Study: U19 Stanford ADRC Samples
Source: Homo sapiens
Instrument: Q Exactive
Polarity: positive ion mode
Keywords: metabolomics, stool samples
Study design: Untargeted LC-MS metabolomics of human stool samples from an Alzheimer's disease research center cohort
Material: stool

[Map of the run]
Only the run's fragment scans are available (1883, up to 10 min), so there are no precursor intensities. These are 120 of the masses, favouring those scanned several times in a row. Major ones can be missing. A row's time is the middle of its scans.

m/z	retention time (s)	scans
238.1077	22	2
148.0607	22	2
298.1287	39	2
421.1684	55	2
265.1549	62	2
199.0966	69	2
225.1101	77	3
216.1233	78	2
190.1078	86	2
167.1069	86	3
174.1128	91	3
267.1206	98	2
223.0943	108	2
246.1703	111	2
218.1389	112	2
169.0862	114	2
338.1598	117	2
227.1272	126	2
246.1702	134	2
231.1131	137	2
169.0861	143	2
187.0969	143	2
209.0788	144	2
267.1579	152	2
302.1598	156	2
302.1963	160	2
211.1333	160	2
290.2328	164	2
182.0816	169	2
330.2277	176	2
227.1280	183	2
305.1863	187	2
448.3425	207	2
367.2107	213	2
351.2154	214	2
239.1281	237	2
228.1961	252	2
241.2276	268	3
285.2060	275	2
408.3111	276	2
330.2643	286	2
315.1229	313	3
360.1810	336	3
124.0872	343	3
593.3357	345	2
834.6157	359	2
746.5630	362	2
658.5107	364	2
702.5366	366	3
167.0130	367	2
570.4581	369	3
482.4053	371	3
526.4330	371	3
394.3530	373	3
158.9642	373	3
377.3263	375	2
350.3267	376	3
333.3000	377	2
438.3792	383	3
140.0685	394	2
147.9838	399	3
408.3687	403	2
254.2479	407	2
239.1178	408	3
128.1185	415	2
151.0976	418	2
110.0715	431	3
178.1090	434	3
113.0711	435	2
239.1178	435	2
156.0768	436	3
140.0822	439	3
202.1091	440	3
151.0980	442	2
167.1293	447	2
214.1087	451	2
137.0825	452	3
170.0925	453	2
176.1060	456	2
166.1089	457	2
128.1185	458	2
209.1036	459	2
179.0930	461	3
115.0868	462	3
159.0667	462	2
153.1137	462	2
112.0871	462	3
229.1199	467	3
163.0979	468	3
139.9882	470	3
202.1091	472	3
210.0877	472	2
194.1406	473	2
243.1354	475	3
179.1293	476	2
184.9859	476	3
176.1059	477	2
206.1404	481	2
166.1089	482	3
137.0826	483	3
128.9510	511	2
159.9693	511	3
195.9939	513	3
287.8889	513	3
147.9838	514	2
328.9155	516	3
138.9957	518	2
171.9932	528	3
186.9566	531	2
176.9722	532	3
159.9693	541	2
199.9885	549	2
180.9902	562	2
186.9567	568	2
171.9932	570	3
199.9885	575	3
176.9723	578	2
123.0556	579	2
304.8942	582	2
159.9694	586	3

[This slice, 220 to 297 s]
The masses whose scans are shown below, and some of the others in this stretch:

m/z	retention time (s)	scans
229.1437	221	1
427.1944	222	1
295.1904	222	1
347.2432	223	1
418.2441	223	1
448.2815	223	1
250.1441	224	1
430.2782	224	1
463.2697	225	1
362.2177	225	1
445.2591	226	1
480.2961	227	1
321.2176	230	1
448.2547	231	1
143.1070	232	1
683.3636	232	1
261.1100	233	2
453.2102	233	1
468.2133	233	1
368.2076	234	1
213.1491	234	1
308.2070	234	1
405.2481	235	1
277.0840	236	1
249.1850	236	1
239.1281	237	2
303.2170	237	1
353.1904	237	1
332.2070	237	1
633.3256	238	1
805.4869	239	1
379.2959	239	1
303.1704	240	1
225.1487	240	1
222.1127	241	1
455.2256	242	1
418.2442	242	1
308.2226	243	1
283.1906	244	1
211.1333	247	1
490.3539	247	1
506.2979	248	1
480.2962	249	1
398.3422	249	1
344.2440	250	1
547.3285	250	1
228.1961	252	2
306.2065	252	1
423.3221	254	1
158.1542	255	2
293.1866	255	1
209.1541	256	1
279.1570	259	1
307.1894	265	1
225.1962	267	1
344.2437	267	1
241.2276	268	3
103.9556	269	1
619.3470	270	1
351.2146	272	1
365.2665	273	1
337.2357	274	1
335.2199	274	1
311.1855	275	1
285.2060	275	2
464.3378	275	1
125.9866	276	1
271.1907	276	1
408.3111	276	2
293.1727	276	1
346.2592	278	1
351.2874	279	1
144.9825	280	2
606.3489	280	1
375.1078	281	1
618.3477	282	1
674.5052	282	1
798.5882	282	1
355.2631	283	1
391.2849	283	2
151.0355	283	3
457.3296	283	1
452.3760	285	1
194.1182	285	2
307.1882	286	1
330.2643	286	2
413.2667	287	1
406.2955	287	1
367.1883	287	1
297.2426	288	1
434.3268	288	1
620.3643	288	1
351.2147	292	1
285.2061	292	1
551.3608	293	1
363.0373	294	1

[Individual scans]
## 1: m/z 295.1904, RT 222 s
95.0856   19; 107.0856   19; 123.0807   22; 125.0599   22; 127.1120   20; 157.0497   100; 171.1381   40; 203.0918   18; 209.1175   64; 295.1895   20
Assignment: Ion formula C17H27O4+; adduct and structure open.
Assigned peaks:
  295.1895 precursor
  209.1175 C12H17O3+
  171.1381 C10H19O2+
  157.0497 C7H9O4+
  127.1120 C8H15O+
  125.0599 C7H9O2+
  123.0807 C8H11O+
  107.0856 C8H11+
  95.0856 C7H11+

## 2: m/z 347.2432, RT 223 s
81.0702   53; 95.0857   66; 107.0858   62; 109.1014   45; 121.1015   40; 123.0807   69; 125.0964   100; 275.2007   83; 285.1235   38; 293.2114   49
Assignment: Ion C18H35O6+, likely [M+H]+ of C18H34O6; structure open.
Assigned peaks:
  293.2114 C18H29O3+
  275.2007 C18H27O2+
  125.0964 C8H13O+
  123.0807 C8H11O+
  121.1015 C9H13+
  109.1014 C8H13+
  107.0858 C8H11+
  95.0857 C7H11+
  81.0702 C6H9+

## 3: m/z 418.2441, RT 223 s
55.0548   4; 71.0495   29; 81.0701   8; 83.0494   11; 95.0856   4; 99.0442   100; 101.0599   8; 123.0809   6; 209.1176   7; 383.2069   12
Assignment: Ion C20H36NO8+, likely [M+NH4]+ of C20H32O8; structure open.
Assigned peaks:
  383.2069 C20H31O7+
  209.1176 C12H17O3+
  123.0809 C8H11O+
  101.0599 C5H9O2+
  99.0442 C5H7O2+
  95.0856 C7H11+
  83.0494 C5H7O+
  81.0701 C6H9+
  71.0495 C4H7O+
  55.0548 C4H7+

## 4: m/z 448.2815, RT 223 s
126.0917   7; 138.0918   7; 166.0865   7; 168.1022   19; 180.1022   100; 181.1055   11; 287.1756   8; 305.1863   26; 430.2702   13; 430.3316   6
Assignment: Best ion formula, uncertain: C24H38N3O5+.
Assigned peaks:
  430.2702 C24H36N3O4+
  305.1863 C17H25N2O3+
  287.1756 C17H23N2O2+
  180.1022 C10H14NO2+
  168.1022 C9H14NO2+
  166.0865 C9H12NO2+
  138.0918 C8H12NO+
  126.0917 C7H12NO+

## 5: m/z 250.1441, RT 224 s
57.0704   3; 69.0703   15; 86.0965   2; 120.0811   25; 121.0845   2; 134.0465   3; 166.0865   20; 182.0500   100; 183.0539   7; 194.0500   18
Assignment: Ion formula C14H20NO3+; adduct and structure open. This scan alone may not settle the call.

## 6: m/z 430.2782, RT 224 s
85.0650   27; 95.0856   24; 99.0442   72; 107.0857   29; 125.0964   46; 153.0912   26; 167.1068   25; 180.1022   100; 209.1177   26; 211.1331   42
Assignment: Ion formula C22H40NO7+; adduct and structure open.
Assigned peaks:
  211.1331 C12H19O3+
  209.1177 C12H17O3+
  180.1022 C10H14NO2+
  167.1068 C10H15O2+
  153.0912 C9H13O2+
  125.0964 C8H13O+
  107.0857 C8H11+
  99.0442 C5H7O2+
  95.0856 C7H11+
  85.0650 C5H9O+

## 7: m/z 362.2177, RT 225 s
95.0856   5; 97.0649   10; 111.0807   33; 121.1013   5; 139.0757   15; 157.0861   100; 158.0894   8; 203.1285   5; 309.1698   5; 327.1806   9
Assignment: Ion C17H32NO7+, likely [M+NH4]+ of C17H28O7; structure open.
Chance of each structure for C17H28O7 [M+NH4]+:
  0.28 Monic acid A, CC(=CC(=O)O)CC1OCC(CC2OC2C(C)C(C)O)C(O)C1O
  0.72 none of these
Assigned peaks:
  327.1806 C17H27O6+
  309.1698 C17H25O5+
  203.1285 C10H19O4+
  157.0861 C8H13O3+
  139.0757 C8H11O2+
  121.1013 C9H13+
  111.0807 C7H11O+
  97.0649 C6H9O+
  95.0856 C7H11+

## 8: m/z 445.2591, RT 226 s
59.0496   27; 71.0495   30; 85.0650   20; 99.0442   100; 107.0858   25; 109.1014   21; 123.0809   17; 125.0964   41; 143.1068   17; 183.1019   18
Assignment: Ion formula C26H37O6+; adduct and structure open. This ion alone may not settle the call.
Assigned peaks:
  183.1019 C10H15O3+
  143.1068 C8H15O2+
  125.0964 C8H13O+
  123.0809 C8H11O+
  109.1014 C8H13+
  107.0858 C8H11+
  99.0442 C5H7O2+
  85.0650 C5H9O+
  71.0495 C4H7O+
  59.0496 C3H7O+

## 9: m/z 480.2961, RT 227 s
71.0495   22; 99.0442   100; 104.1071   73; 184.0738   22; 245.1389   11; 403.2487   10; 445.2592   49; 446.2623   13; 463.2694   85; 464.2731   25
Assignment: Ion formula C26H42NO7+; adduct and structure open.
Assigned peaks:
  463.2694 C26H39O7+
  445.2592 C26H37O6+
  403.2487 C24H35O5+
  245.1389 C12H21O5+
  99.0442 C5H7O2+
  71.0495 C4H7O+

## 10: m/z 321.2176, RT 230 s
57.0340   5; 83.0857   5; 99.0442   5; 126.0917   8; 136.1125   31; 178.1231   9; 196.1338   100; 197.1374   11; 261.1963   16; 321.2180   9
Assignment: Best ion formula, uncertain: C18H29N2O3+. This scan alone may not settle the call.
Assigned peaks:
  321.2180 precursor
  261.1963 C16H25N2O+
  196.1338 C11H18NO2+
  178.1231 C11H16NO+
  136.1125 C9H14N+
  126.0917 C7H12NO+
  99.0442 C5H7O2+
  83.0857 C6H11+
  57.0340 C3H5O+

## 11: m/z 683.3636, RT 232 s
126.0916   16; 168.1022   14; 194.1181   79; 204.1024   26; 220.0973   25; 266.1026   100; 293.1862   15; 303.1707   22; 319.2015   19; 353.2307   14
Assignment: Low-mass fragments fit 126.0916 C7H12NO+.

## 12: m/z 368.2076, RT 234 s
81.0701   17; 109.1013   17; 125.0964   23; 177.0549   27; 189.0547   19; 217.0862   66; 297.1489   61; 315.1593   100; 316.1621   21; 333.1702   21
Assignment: Ion C19H30NO6+, likely [M+NH4]+ of C19H26O6; structure open.
Assigned peaks:
  333.1702 C19H25O5+
  315.1593 C19H23O4+
  297.1489 C19H21O3+
  189.0547 C11H9O3+
  177.0549 C10H9O3+
  125.0964 C8H13O+
  109.1013 C8H13+
  81.0701 C6H9+

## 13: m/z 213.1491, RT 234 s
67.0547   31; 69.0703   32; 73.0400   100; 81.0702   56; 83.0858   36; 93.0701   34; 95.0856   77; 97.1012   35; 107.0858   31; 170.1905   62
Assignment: Low-mass fragments fit 107.0858 C8H11+, 97.1012 C7H13+, 95.0856 C7H11+, 93.0701 C7H9+, 83.0858 C6H11+, 81.0702 C6H9+, 69.0703 C5H9+, 67.0547 C5H7+.

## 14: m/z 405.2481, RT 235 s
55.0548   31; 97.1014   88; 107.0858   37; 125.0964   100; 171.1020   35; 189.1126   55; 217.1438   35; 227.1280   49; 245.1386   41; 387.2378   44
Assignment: Best ion formula, uncertain: C20H37O8+.
Assigned peaks:
  387.2378 C20H35O7+
  245.1386 C12H21O5+
  227.1280 C12H19O4+
  217.1438 C11H21O4+
  189.1126 C9H17O4+
  171.1020 C9H15O3+
  125.0964 C8H13O+
  107.0858 C8H11+
  97.1014 C7H13+
  55.0548 C4H7+

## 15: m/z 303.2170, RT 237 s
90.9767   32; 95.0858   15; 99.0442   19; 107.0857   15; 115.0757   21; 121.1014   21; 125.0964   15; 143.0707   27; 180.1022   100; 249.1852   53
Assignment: Best ion formula, uncertain: C16H31O5+.
Assigned peaks:
  249.1852 C16H25O2+
  143.0707 C7H11O3+
  125.0964 C8H13O+
  121.1014 C9H13+
  115.0757 C6H11O2+
  107.0857 C8H11+
  99.0442 C5H7O2+
  95.0858 C7H11+

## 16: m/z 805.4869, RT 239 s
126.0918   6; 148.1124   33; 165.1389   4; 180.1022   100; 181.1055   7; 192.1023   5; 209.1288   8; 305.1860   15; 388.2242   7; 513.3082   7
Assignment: Low-mass fragments fit 148.1124 C10H14N+, 126.0918 C7H12NO+.

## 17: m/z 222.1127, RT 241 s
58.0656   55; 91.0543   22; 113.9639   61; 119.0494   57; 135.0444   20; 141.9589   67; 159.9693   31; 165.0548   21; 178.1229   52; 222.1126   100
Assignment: Best ion formula, uncertain: C12H16NO3+.
Assigned peaks:
  222.1126 precursor
  178.1229 C11H16NO+
  165.0548 C9H9O3+
  135.0444 C8H7O2+
  119.0494 C8H7O+
  91.0543 C7H7+
  58.0656 C3H8N+

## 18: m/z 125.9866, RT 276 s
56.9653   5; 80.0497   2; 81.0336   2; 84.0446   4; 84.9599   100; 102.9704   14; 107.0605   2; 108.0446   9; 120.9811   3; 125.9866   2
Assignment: Reads as calcium adduct ion (CaC3H4NO2+).

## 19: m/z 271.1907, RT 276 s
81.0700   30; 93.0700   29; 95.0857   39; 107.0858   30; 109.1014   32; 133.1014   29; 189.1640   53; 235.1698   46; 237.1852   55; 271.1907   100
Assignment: Ion formula C15H27O4+; adduct and structure open.
Assigned peaks:
  271.1907 precursor
  235.1698 C15H23O2+
  189.1640 C14H21+
  133.1014 C10H13+
  109.1014 C8H13+
  107.0858 C8H11+
  95.0857 C7H11+
  93.0700 C7H9+
  81.0700 C6H9+

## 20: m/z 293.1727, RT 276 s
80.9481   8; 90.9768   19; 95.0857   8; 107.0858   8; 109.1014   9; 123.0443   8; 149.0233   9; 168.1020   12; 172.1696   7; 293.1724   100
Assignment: Ion formula C15H26NaO4+; adduct and structure open. This ion alone may not settle the call.
Assigned peaks:
  293.1724 precursor
  123.0443 C7H7O2+
  109.1014 C8H13+
  107.0858 C8H11+
  95.0857 C7H11+

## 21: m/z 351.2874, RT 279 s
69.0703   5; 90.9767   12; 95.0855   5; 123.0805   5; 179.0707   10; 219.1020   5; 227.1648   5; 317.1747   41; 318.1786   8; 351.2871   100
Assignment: Low-mass fragments fit 123.0805 C8H11O+, 95.0855 C7H11+, 69.0703 C5H9+.

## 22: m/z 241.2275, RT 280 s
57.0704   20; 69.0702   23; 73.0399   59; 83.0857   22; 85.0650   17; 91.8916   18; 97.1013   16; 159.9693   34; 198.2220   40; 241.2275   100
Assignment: Ion C14H29N2O+, likely [M+H]+ of C14H28N2O; structure open.
Assigned peaks:
  241.2275 precursor
  198.2220 C13H28N+
  97.1013 C7H13+
  85.0650 C5H9O+
  83.0857 C6H11+
  73.0399 C2H5N2O+
  69.0702 C5H9+
  57.0704 C4H9+

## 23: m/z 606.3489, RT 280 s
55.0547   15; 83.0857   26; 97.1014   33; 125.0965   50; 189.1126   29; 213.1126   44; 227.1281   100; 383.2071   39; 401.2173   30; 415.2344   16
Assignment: Best ion formula, uncertain: C29H52NO12+.
Assigned peaks:
  415.2344 C21H35O8+
  401.2173 C20H33O8+
  383.2071 C20H31O7+
  227.1281 C12H19O4+
  213.1126 C11H17O4+
  189.1126 C9H17O4+
  125.0965 C8H13O+
  97.1014 C7H13+
  83.0857 C6H11+
  55.0547 C4H7+

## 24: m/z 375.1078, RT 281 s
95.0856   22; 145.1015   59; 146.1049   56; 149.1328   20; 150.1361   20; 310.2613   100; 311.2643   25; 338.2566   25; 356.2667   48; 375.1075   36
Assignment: Low-mass fragments fit 149.1328 C11H17+, 145.1015 C11H13+, 95.0856 C7H11+.

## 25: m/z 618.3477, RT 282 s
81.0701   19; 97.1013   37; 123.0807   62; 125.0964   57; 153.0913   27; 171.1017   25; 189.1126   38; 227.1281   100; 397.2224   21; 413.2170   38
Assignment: Low-mass fragments fit 171.1017 C9H15O3+, 153.0913 C9H13O2+, 125.0964 C8H13O+, 123.0807 C8H11O+, 97.1013 C7H13+, 81.0701 C6H9+. Ranked ion formulas (unconfirmed): C30H52NO12+ 0.20.

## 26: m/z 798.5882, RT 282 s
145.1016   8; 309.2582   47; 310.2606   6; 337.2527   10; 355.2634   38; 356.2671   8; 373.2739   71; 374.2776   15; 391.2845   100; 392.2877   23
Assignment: [2M+NH4]+ of C24H38O4; a weak lead is 12-Ketolithocholic acid, CC(CCC(=O)O)C1CCC2C3CCC4CC(O)CCC4(C)C3CC(=O)C12C or something close to it. This ion alone may not settle the call.
Assigned peaks:
  391.2845 C24H39O4+
  373.2739 C24H37O3+
  355.2634 C24H35O2+
  337.2527 C24H33O+
  309.2582 C23H33+
  145.1016 C11H13+

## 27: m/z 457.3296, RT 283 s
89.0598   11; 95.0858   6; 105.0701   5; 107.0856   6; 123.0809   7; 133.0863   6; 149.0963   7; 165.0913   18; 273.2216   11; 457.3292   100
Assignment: Best ion formula, uncertain: C27H46NaO4+. This scan alone may not settle the call.
Chance of each structure for C27H46O4 [M+Na]+:
  0.09 Cc1c(C)c2c(c(C)c1O)CCC(C)(CCCC(C)CCCC(C)(O)CCC(C)O)O2 (in silico)
  0.04 Cc1cc(O)cc2c1OC(C)(CCCC(C)CCCC(C)CCCC(CO)CO)CC2
  0.87 none of these
Assigned peaks:
  457.3292 precursor
  273.2216 C19H29O+
  165.0913 C10H13O2+
  149.0963 C10H13O+
  123.0809 C8H11O+
  107.0856 C8H11+
  105.0701 C8H9+
  95.0858 C7H11+

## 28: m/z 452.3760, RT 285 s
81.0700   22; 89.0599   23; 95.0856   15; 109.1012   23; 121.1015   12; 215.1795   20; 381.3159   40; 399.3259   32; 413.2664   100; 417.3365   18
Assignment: Best ion formula, uncertain: C27H50NO4+.
Assigned peaks:
  417.3365 C27H45O3+
  399.3259 C27H43O2+
  381.3159 C27H41O+
  215.1795 C16H23+
  121.1015 C9H13+
  109.1012 C8H13+
  95.0856 C7H11+
  81.0700 C6H9+

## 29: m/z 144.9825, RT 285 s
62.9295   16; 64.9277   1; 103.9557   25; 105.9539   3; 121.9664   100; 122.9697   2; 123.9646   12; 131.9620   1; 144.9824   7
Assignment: Likely inorganic or metal-containing ion.

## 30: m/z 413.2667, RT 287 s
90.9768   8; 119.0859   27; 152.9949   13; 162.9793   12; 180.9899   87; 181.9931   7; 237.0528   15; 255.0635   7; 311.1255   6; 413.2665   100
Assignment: Best ion formula, uncertain: C24H38NaO4+. This scan alone may not settle the call.

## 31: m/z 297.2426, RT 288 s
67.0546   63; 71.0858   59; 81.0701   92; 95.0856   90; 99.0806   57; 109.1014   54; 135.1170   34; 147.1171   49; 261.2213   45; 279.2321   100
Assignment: Tentatively the lipid FA 18:1;O2 (C18H34O4, [M+H-H2O]+).
Assigned peaks:
  279.2321 C18H31O2+
  261.2213 C18H29O+
  147.1171 C11H15+
  135.1170 C10H15+
  109.1014 C8H13+
  99.0806 C6H11O+
  95.0856 C7H11+
  81.0701 C6H9+
  71.0858 C5H11+
  67.0546 C5H7+

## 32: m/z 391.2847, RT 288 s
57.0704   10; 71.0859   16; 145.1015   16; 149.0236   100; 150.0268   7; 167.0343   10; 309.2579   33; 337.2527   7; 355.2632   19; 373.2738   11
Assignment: Likely 12-Ketolithocholic acid, CC(CCC(=O)O)C1CCC2C3CCC4CC(O)CCC4(C)C3CC(=O)C12C or a close isomer (C24H38O4, [M+H]+). Class: Steroids and steroid derivatives.
Chance of each structure for C24H38O4 [M+H]+:
  0.28 12-Ketolithocholic acid, CC(CCC(=O)O)C1CCC2C3CCC4CC(O)CCC4(C)C3CC(=O)C12C
  0.12 3beta-Hydroxy-11-oxo-5beta-cholan-24-oic Acid, CC(CCC(=O)O)C1CCC2C3CCC4CC(O)CCC4(C)C3C(=O)CC12C
  0.06 3alpha,7beta-Dihydroxy-5beta-chol-22-en-24-oic Acid, CC(C=CC(=O)O)C1CCC2C3C(O)CC4CC(O)CCC4(C)C3CCC12C
  0.05 7beta-Hydroxy-12-oxo-5beta-cholan-24-oic Acid, CC(CCC(=O)O)C1CCC2C3C(O)CC4CCCCC4(C)C3CC(=O)C12C
  0.49 none of these
Assigned peaks:
  373.2738 C24H37O3+
  355.2632 C24H35O2+
  337.2527 C24H33O+
  309.2579 C23H33+
  167.0343 C8H7O4+
  149.0236 C8H5O3+
  145.1015 C11H13+
  71.0859 C5H11+
  57.0704 C4H9+

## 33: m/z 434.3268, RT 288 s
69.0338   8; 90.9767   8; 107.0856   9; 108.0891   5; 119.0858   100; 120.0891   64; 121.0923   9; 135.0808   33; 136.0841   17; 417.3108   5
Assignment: Best ion formula, uncertain: C26H44NO4+. This scan alone may not settle the call.
Assigned peaks:
  135.0808 C9H11O+
  119.0858 C9H11+
  107.0856 C8H11+
  69.0338 C4H5O+

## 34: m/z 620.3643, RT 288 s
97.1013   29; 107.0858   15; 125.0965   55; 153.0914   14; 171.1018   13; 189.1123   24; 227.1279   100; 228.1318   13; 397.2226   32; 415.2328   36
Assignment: Best ion formula, uncertain: C30H54NO12+.
Assigned peaks:
  415.2328 C21H35O8+
  397.2226 C21H33O7+
  227.1279 C12H19O4+
  189.1123 C9H17O4+
  171.1018 C9H15O3+
  153.0914 C9H13O2+
  125.0965 C8H13O+
  107.0858 C8H11+
  97.1013 C7H13+

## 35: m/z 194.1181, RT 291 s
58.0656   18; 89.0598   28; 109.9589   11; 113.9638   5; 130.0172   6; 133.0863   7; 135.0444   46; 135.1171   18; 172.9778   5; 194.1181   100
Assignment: Best ion formula, uncertain: C11H16NO2+.
Assigned peaks:
  194.1181 precursor
  135.1171 C10H15+
  135.0444 C8H7O2+
  58.0656 C3H8N+

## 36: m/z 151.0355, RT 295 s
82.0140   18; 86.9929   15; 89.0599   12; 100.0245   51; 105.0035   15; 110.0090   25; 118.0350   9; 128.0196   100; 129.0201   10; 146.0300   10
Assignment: Reads as magnesium adduct ion (MgC5H7N2O2+).

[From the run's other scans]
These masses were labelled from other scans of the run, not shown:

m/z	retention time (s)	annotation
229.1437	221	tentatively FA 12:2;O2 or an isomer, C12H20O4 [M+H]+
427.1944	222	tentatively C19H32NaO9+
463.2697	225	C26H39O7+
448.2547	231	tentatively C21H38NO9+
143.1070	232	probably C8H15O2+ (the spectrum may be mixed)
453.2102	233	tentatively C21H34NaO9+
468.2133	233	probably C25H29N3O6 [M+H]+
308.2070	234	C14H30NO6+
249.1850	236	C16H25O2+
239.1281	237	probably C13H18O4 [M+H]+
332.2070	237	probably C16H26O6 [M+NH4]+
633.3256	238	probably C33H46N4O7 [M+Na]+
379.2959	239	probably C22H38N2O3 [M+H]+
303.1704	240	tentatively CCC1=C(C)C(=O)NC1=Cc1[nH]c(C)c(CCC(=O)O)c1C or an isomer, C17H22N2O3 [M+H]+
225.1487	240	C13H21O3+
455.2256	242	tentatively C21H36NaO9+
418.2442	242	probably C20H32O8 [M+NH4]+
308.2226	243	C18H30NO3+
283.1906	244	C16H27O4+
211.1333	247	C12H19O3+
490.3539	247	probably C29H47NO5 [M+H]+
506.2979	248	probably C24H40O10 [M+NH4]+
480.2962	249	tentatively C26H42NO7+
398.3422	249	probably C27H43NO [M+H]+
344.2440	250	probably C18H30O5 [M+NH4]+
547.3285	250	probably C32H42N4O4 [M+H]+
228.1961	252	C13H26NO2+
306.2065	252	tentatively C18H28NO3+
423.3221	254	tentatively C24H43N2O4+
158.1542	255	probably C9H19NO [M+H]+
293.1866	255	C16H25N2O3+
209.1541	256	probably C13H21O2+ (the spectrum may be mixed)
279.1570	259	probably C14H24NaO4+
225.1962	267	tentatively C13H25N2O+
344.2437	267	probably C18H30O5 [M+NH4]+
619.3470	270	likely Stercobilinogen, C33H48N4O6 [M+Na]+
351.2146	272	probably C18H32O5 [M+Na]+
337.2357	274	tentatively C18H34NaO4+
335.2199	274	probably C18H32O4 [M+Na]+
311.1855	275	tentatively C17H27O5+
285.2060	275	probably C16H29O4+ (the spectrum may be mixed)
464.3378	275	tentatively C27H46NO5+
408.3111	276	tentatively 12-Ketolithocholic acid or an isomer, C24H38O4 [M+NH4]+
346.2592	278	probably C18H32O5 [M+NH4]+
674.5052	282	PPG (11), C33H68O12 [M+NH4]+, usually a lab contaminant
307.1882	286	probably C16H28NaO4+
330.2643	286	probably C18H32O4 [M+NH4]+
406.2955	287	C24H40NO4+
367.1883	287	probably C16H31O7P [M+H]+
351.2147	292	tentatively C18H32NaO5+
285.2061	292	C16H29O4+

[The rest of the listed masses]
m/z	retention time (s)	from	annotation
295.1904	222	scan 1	C17H27O4+
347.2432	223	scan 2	probably C18H34O6 [M+H]+
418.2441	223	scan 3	probably C20H32O8 [M+NH4]+
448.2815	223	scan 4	tentatively C24H38N3O5+
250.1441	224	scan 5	probably C14H20NO3+
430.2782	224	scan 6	C22H40NO7+
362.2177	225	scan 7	probably C17H28O7 [M+NH4]+
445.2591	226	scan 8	probably C26H37O6+
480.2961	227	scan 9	C26H42NO7+
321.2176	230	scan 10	tentatively C18H29N2O3+
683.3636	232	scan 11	no label
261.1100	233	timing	probably [M+Na]+ of the molecule that gives 239.1281 (C13H18O4)
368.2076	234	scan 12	probably C19H26O6 [M+NH4]+
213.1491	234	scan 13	no label
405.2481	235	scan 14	tentatively C20H37O8+
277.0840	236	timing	probably [M+K]+ of the molecule that gives 239.1281 (C13H18O4)
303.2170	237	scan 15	tentatively C16H31O5+
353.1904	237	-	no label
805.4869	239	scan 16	no label
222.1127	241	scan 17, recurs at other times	tentatively C12H16NO3+ (perhaps background, or a peak's tail)
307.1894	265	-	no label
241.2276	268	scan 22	probably C14H28N2O [M+H]+
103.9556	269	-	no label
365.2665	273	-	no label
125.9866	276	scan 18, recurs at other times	probably a calcium adduct ion (perhaps background, or a peak's tail)
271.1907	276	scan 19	C15H27O4+
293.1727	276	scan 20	probably C15H26NaO4+
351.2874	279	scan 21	no label
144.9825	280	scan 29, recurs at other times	probably an inorganic or metal-containing ion (perhaps background, or a peak's tail)
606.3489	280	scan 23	tentatively C29H52NO12+
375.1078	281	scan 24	no label
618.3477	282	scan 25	no label
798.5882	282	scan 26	tentatively 12-Ketolithocholic acid or an isomer, C24H38O4 [2M+NH4]+
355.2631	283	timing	probably [M+H-2H2O]+ of the molecule that gives 798.5882 (tentatively 12-Ketolithocholic acid or an isomer)
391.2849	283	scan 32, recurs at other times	likely 12-Ketolithocholic acid or an isomer, C24H38O4 [M+H]+ (perhaps background, or a peak's tail)
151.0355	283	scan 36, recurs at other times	probably a magnesium adduct ion (perhaps background, or a peak's tail)
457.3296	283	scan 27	tentatively C27H46NaO4+
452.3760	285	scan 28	tentatively C27H50NO4+
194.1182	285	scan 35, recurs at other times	tentatively C11H16NO2+ (perhaps background, or a peak's tail)
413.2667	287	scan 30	tentatively C24H38NaO4+
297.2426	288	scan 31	tentatively FA 18:1;O2, C18H34O4 [M+H-H2O]+
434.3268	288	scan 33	tentatively C26H44NO4+
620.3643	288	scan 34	tentatively C30H54NO12+
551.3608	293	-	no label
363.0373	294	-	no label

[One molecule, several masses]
- At 237 s, 3 masses probably come from one molecule, C13H18O4: 239.1281 [M+H]+, 261.1100 [M+Na]+ and 277.0840 [M+K]+.
- At 282 s, 2 masses probably come from one molecule, tentatively 12-Ketolithocholic acid or an isomer (C24H38O4): 798.5882 [2M+NH4]+ and 355.2631 [M+H-2H2O]+.